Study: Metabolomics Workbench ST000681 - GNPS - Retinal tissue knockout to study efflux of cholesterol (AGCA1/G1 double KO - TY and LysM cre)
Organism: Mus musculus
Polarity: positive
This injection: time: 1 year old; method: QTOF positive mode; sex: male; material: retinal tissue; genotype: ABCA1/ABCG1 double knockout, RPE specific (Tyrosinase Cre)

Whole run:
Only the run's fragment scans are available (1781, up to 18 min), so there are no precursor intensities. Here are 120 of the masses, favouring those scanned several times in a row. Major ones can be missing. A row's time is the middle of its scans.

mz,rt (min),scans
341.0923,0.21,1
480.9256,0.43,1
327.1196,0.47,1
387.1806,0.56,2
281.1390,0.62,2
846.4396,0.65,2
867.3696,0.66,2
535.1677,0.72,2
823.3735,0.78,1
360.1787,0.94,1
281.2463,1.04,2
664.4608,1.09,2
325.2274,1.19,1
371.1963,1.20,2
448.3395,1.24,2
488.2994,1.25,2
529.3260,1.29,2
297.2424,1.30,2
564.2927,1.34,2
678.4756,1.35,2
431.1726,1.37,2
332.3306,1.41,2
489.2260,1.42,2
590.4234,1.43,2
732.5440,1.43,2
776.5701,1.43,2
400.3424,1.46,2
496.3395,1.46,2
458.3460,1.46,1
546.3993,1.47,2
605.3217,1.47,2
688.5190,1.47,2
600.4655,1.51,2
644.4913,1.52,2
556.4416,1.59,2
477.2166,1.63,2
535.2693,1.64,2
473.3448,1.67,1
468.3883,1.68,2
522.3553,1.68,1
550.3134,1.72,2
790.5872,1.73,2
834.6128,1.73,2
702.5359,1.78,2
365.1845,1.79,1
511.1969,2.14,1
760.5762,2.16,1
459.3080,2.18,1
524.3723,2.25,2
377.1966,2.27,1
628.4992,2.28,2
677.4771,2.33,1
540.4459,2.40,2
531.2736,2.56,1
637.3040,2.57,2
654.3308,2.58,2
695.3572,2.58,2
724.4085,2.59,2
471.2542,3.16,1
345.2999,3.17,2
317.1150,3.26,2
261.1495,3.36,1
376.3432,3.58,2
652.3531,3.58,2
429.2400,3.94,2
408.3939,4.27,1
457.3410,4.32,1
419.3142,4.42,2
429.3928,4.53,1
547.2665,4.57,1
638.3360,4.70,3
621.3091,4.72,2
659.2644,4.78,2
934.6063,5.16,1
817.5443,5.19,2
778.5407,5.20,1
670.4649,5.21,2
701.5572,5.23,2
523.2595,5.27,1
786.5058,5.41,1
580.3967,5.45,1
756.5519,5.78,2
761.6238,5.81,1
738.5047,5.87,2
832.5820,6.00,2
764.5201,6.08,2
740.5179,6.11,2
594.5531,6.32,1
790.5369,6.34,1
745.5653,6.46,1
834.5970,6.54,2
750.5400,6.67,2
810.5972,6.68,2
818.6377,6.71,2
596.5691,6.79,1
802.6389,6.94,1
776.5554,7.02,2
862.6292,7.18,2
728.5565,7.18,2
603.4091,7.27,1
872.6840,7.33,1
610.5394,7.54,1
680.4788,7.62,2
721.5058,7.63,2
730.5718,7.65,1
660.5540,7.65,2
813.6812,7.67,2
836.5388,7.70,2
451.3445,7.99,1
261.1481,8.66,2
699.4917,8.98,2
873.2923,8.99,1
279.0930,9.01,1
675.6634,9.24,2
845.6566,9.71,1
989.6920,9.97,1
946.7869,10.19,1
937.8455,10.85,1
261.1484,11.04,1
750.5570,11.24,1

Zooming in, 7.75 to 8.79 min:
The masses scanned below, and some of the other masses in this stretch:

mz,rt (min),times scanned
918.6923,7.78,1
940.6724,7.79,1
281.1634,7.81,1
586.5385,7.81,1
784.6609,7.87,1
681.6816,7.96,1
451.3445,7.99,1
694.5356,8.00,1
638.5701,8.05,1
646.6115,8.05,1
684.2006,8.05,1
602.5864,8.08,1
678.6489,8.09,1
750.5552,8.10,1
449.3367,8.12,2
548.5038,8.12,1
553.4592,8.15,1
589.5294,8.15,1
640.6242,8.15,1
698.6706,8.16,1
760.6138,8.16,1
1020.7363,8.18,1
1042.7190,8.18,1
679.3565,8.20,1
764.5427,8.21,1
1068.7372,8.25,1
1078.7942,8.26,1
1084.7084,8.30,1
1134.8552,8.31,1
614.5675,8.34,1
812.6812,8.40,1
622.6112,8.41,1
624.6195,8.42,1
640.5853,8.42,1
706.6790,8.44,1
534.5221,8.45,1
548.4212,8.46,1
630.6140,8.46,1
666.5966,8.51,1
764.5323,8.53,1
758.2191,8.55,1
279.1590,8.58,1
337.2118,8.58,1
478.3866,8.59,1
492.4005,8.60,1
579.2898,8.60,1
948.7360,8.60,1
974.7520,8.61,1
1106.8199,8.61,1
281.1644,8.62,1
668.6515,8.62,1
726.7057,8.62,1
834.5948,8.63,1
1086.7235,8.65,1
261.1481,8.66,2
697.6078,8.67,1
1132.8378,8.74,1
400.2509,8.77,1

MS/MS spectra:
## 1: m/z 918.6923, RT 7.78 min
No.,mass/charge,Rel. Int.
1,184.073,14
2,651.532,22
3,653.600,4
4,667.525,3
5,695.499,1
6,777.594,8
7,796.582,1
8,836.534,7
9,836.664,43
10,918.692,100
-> Best ion formula, uncertain: C54H97NO8P+.
Peaks:
184.073 C5H15NO4P+
653.600 C41H82O3P+
836.664 C53H91NO4P+
918.692 precursor

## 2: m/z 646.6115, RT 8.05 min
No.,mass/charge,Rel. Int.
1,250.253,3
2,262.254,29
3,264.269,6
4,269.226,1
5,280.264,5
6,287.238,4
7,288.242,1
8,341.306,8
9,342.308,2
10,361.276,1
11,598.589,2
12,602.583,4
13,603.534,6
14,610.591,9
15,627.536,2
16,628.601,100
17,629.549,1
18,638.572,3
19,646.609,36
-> Composition C42H80NO3+; not identified further. Class: Sphingolipids.
Peaks:
262.254 C18H32N+
264.269 C18H34N+
280.264 C18H34NO+
341.306 C21H41O3+
610.591 C42H76NO+ (loss of 2 H2O)
628.601 C42H78NO2+ (loss of H2O)
646.609 precursor

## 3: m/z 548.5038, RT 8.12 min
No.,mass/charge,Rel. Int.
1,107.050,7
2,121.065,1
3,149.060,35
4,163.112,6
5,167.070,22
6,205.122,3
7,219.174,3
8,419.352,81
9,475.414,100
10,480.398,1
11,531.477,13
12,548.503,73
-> Likely Irganox 1076, CCCCCCCCCCCCCCCCCCOC(=O)CCc1cc(C(C)(C)C)c(O)c(C(C)(C)C)c1 or a close isomer (C35H62O3, [M+NH4]+).
Peaks:
107.050 C7H7O+
149.060 C9H9O2+
163.112 C11H15O+
167.070 C9H11O3+
419.352 C27H47O3+
475.414 C31H55O3+ (loss of C4H11N)
531.477 C35H63O3+ (loss of NH3)
548.503 precursor

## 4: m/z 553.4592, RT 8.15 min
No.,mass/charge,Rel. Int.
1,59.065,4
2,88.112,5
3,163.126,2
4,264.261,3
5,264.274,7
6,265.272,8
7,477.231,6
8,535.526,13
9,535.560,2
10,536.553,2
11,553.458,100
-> Appears at about the same time as scan 3, and together they fit one molecule, C35H62O3, as [M+NH4]+ there and [M+Na]+ here. So this ion is probably C35H62NaO3+.

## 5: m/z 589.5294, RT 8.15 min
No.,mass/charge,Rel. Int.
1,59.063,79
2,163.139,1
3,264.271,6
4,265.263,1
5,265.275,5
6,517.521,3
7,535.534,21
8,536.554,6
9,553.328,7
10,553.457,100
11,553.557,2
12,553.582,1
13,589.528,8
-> Composition C37H69N2O3+; not identified further. This ion alone may not settle the call. Much of the strong signal is not assigned to this ion.

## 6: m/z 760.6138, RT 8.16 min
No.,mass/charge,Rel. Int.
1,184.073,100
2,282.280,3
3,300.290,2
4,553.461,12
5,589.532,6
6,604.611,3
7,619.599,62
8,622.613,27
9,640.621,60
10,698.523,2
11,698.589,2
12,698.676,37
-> Best ion formula, uncertain: C43H87NO7P+. This scan alone may not settle the call.
Peaks:
184.073 C5H15NO4P+
553.461 C30H66O6P+
589.532 C35H74O4P+
622.613 C40H80NO3+

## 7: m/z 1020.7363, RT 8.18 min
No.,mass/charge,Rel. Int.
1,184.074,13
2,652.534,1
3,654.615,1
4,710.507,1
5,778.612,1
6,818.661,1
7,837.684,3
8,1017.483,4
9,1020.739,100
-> Probably PC 54:11, C62H102NO8P, as [M+H]+.
Peaks:
184.074 C5H15NO4P+
1020.739 precursor

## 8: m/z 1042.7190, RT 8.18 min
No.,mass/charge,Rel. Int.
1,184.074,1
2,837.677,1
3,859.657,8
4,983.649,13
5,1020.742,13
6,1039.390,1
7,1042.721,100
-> Appears at about the same time as scan 7, and together they fit one molecule, C62H102NO8P, as [M+H]+ there and [M+Na]+ here. [M+Na]+ of PC 54:11, C62H102NO8P.
Peaks:
983.649 C59H93NaO8P+ (loss of C3H9N)
1042.721 precursor

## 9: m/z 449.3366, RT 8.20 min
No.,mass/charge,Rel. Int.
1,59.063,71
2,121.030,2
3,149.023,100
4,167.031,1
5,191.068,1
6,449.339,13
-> Best ion formula, uncertain: C31H45O2+. Possibly formed in the source. Much of the strong signal is not assigned to this ion.

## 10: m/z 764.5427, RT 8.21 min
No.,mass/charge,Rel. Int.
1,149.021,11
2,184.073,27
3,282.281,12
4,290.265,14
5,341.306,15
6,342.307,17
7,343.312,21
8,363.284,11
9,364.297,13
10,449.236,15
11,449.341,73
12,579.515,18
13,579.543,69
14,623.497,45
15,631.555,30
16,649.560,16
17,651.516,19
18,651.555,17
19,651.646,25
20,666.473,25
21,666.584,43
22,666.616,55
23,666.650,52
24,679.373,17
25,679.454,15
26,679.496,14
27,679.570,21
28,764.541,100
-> Probably PS 34:0, C40H78NO10P, as [M+H]+.

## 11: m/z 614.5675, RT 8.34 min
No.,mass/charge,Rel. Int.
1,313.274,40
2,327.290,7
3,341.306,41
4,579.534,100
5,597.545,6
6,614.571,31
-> diacylglycerol; DG 16:0_18:0; C37H72O5; [M+NH4]+.
Peaks:
313.274 C19H37O3+
327.290 C20H39O3+
341.306 C21H41O3+
579.534 C37H71O4+ (loss of H2O + NH3)
597.545 C37H73O5+ (loss of NH3)
614.571 precursor

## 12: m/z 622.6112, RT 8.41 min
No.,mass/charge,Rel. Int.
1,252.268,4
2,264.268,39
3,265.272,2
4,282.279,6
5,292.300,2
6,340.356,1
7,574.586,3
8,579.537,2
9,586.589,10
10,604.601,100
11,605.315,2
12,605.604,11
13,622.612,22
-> [M+H]+ of Cer 18:1;O2/22:0, C40H79NO3 (rule-based lipid annotation). Double-bond positions are not determined.
Peaks:
264.268 C18H34N+
282.279 C18H36NO+
586.589 C40H76NO+ (loss of 2 H2O)
604.601 C40H78NO2+ (loss of H2O)
622.612 precursor

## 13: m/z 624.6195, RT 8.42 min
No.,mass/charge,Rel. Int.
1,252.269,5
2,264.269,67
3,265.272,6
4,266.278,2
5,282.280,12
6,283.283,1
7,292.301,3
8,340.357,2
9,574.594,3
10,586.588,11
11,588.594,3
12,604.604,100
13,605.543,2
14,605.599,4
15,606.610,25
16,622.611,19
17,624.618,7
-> Probably Cer 40:1;O2, C40H79NO3, as [M+H]+. What was isolated is the M+2 isotope of that ion.

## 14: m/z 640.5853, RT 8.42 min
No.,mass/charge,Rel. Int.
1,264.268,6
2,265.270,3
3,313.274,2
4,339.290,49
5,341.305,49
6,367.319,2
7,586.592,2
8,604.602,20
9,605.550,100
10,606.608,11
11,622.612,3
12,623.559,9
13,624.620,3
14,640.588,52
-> Level 3: DG 18:0_18:1 | C39H74O5 | [M+NH4]+.
Peaks:
264.268 C18H34N+
339.290 C21H39O3+
341.305 C21H41O3+
605.550 C39H73O4+ (loss of H2O + NH3)
623.559 C39H75O5+ (loss of NH3)
640.588 precursor

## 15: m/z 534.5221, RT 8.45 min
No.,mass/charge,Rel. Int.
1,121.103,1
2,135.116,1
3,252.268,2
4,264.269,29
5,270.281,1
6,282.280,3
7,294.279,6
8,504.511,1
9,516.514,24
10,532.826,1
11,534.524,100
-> Composition C35H68NO2+; not identified further. Class: Sphingolipids.
Peaks:
252.268 C17H34N+
264.269 C18H34N+
282.280 C18H36NO+
294.279 C19H36NO+
516.514 C35H66NO+ (loss of H2O)
534.524 precursor

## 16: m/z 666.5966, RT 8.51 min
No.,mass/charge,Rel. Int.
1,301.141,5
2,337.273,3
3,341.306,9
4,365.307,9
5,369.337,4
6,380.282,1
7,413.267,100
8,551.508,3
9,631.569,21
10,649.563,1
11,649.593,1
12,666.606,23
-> Composition C41H80NO5+; not identified further. Much of the strong signal is not assigned to this ion.

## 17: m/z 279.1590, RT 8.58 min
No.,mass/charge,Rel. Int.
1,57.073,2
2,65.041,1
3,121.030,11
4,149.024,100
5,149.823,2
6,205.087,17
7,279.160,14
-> Likely formula C16H22O4 ([M+H]+, ion C16H23O4+).
Structure candidates for C16H22O4 [M+H]+, most likely first:
Octyl hydrogen phthalate, CCCCCCCCOC(=O)c1ccccc1C(=O)O (46%)
Dibutyl phthalate, CCCCOC(=O)c1ccccc1C(=O)OCCCC (10%)
Butyl isobutyl phthalate, CCCCOC(=O)c1ccccc1C(=O)OCC(C)C (3%)
Diisobutyl phthalate, CC(C)COC(=O)c1ccccc1C(=O)OCC(C)C (3%)
other (38%)
Peaks:
121.030 C7H5O2+
149.024 C8H5O3+
205.087 C12H13O3+ (loss of C4H10O)
279.160 precursor

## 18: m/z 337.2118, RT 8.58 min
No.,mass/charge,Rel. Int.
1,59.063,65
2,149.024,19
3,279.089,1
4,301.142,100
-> Reads as metal adduct ion.

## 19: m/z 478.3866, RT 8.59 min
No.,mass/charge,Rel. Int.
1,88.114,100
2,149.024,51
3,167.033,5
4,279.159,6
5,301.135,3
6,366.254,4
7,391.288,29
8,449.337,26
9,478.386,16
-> Composition C29H52NO4+; not identified further. This scan alone may not settle the call. Much of the strong signal is not assigned to this ion.

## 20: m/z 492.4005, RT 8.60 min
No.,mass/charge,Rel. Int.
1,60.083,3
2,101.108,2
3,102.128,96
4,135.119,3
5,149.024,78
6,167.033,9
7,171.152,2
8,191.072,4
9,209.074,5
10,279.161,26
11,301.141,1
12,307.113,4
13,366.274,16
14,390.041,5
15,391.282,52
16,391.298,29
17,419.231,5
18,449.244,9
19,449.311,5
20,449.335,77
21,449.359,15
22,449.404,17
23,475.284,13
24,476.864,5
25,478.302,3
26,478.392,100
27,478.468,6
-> Best ion formula, uncertain: C30H54NO4+. This scan alone may not settle the call.
Structure candidates for C30H53NO4 [M+H]+, most likely first:
CCCCCCNC(=O)CCC(C)C1CCC2C3C(O)CC4CC(O)CCC4(C)C3CC(O)C12C (11%)
CCCCCCNC(=O)CCC(C)C1CCC2C3C(O)C(O)C4CC(O)CCC4(C)C3CCC12C (in silico) (3%)
other (86%)
Peaks:
102.128 C6H16N+
149.024 C8H5O3+
191.072 C11H11O3+
279.161 C16H23O4+
391.282 C24H39O4+
478.392 C29H52NO4+ (loss of CH2)

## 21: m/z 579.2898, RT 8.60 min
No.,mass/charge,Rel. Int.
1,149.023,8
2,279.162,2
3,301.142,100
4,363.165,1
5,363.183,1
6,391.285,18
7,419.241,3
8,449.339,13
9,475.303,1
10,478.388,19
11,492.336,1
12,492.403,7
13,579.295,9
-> Composition C32H44NaO8+; not identified further. Class: Benzene and substituted derivatives.
Peaks:
149.023 C8H5O3+
579.295 precursor

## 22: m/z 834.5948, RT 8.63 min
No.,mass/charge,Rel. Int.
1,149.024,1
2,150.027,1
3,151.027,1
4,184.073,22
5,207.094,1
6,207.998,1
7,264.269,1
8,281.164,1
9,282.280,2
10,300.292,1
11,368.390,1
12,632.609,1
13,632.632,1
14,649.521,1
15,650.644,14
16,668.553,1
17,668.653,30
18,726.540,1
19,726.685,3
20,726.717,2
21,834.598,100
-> Fragments are those of a phosphatidylcholine. Mass fits PC 40:6, C48H84NO8P, as [M+H]+.
Peaks:
184.073 C5H15NO4P+
282.280 C18H36NO+
300.292 C18H38NO2+
726.540 C41H77NO7P+
834.598 precursor

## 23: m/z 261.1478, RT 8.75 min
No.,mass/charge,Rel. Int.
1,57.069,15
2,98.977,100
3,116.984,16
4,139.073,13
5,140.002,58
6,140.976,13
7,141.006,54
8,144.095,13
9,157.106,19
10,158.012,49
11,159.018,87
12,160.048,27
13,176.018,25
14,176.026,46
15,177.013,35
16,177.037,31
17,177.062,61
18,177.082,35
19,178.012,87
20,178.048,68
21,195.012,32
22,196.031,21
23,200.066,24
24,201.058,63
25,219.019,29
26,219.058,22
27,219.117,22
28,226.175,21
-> Fragments with one fitting formula: 57.069 C4H9+. No formula scored well. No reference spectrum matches.

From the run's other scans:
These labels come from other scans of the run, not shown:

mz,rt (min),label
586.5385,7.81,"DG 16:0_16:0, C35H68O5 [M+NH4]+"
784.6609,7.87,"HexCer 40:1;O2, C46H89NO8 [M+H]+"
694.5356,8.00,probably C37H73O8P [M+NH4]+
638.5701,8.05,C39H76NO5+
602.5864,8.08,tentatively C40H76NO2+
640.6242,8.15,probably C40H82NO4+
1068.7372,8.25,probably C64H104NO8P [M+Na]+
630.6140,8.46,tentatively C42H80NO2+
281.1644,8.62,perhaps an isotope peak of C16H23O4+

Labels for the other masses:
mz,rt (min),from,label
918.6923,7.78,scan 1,tentatively C54H97NO8P+
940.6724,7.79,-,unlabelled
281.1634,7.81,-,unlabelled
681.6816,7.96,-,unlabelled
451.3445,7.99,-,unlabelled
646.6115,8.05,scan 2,C42H80NO3+
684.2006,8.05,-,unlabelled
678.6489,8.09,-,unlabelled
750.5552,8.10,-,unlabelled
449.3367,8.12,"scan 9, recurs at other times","tentatively C31H45O2+ (the spectrum may be mixed) (perhaps background, or a peak's tail)"
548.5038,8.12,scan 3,"likely Irganox 1076 or an isomer, C35H62O3 [M+NH4]+, usually a lab contaminant"
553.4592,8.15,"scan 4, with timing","probably [M+Na]+ of the molecule that gives 548.5038 (likely Irganox 1076 or an isomer), usually a lab contaminant"
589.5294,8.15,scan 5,probably C37H69N2O3+ (the spectrum may be mixed)
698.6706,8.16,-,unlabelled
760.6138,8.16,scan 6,tentatively C43H87NO7P+
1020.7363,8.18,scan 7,"likely PC 54:11, C62H102NO8P [M+H]+"
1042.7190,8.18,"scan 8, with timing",probably [M+Na]+ of the molecule that gives 1020.7363 (likely PC 54:11)
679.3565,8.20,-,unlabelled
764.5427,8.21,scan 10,"likely PS 34:0, C40H78NO10P [M+H]+"
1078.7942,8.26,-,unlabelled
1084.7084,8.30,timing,probably [M+K]+ of the molecule that gives 1068.7372 (C64H104NO8P)
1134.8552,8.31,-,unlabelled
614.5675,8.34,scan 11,"DG 16:0_18:0, C37H72O5 [M+NH4]+"
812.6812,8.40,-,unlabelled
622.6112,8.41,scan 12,"Cer 18:1;O2/22:0, C40H79NO3 [M+H]+"
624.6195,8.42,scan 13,perhaps an isotope peak of C40H80NO3+
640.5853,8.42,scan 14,"DG 18:0_18:1, C39H74O5 [M+NH4]+"
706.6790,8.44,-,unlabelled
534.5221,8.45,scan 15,C35H68NO2+
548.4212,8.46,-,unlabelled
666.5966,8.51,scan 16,probably C41H80NO5+ (the spectrum may be mixed)
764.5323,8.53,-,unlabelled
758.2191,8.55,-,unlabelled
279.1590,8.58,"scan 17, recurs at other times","probably C16H22O4 [M+H]+ (perhaps background, or a peak's tail)"
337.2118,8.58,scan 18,probably a metal adduct ion
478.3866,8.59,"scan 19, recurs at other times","probably C29H52NO4+ (the spectrum may be mixed) (perhaps background, or a peak's tail)"
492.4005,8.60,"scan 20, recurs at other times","tentatively C30H54NO4+ (perhaps background, or a peak's tail)"
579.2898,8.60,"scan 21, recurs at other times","C32H44NaO8+ (perhaps background, or a peak's tail)"
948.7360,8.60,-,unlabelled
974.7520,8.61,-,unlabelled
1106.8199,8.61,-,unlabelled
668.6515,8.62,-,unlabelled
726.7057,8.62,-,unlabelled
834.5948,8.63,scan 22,"PC 40:6, C48H84NO8P [M+H]+"
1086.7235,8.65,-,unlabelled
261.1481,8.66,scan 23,unlabelled
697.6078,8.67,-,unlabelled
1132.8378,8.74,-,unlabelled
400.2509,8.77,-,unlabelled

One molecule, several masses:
- At 8.12 min, 2 masses probably come from one molecule, likely Irganox 1076 or an isomer (C35H62O3), usually a lab contaminant: 548.5038 [M+NH4]+ and 553.4592 [M+Na]+.
- At 8.18 min, 2 masses probably come from one molecule, likely PC 54:11 (C62H102NO8P): 1020.7363 [M+H]+ and 1042.7190 [M+Na]+.
- At 8.25 min, 2 masses probably come from one molecule, C64H104NO8P: 1068.7372 [M+Na]+ and 1084.7084 [M+K]+.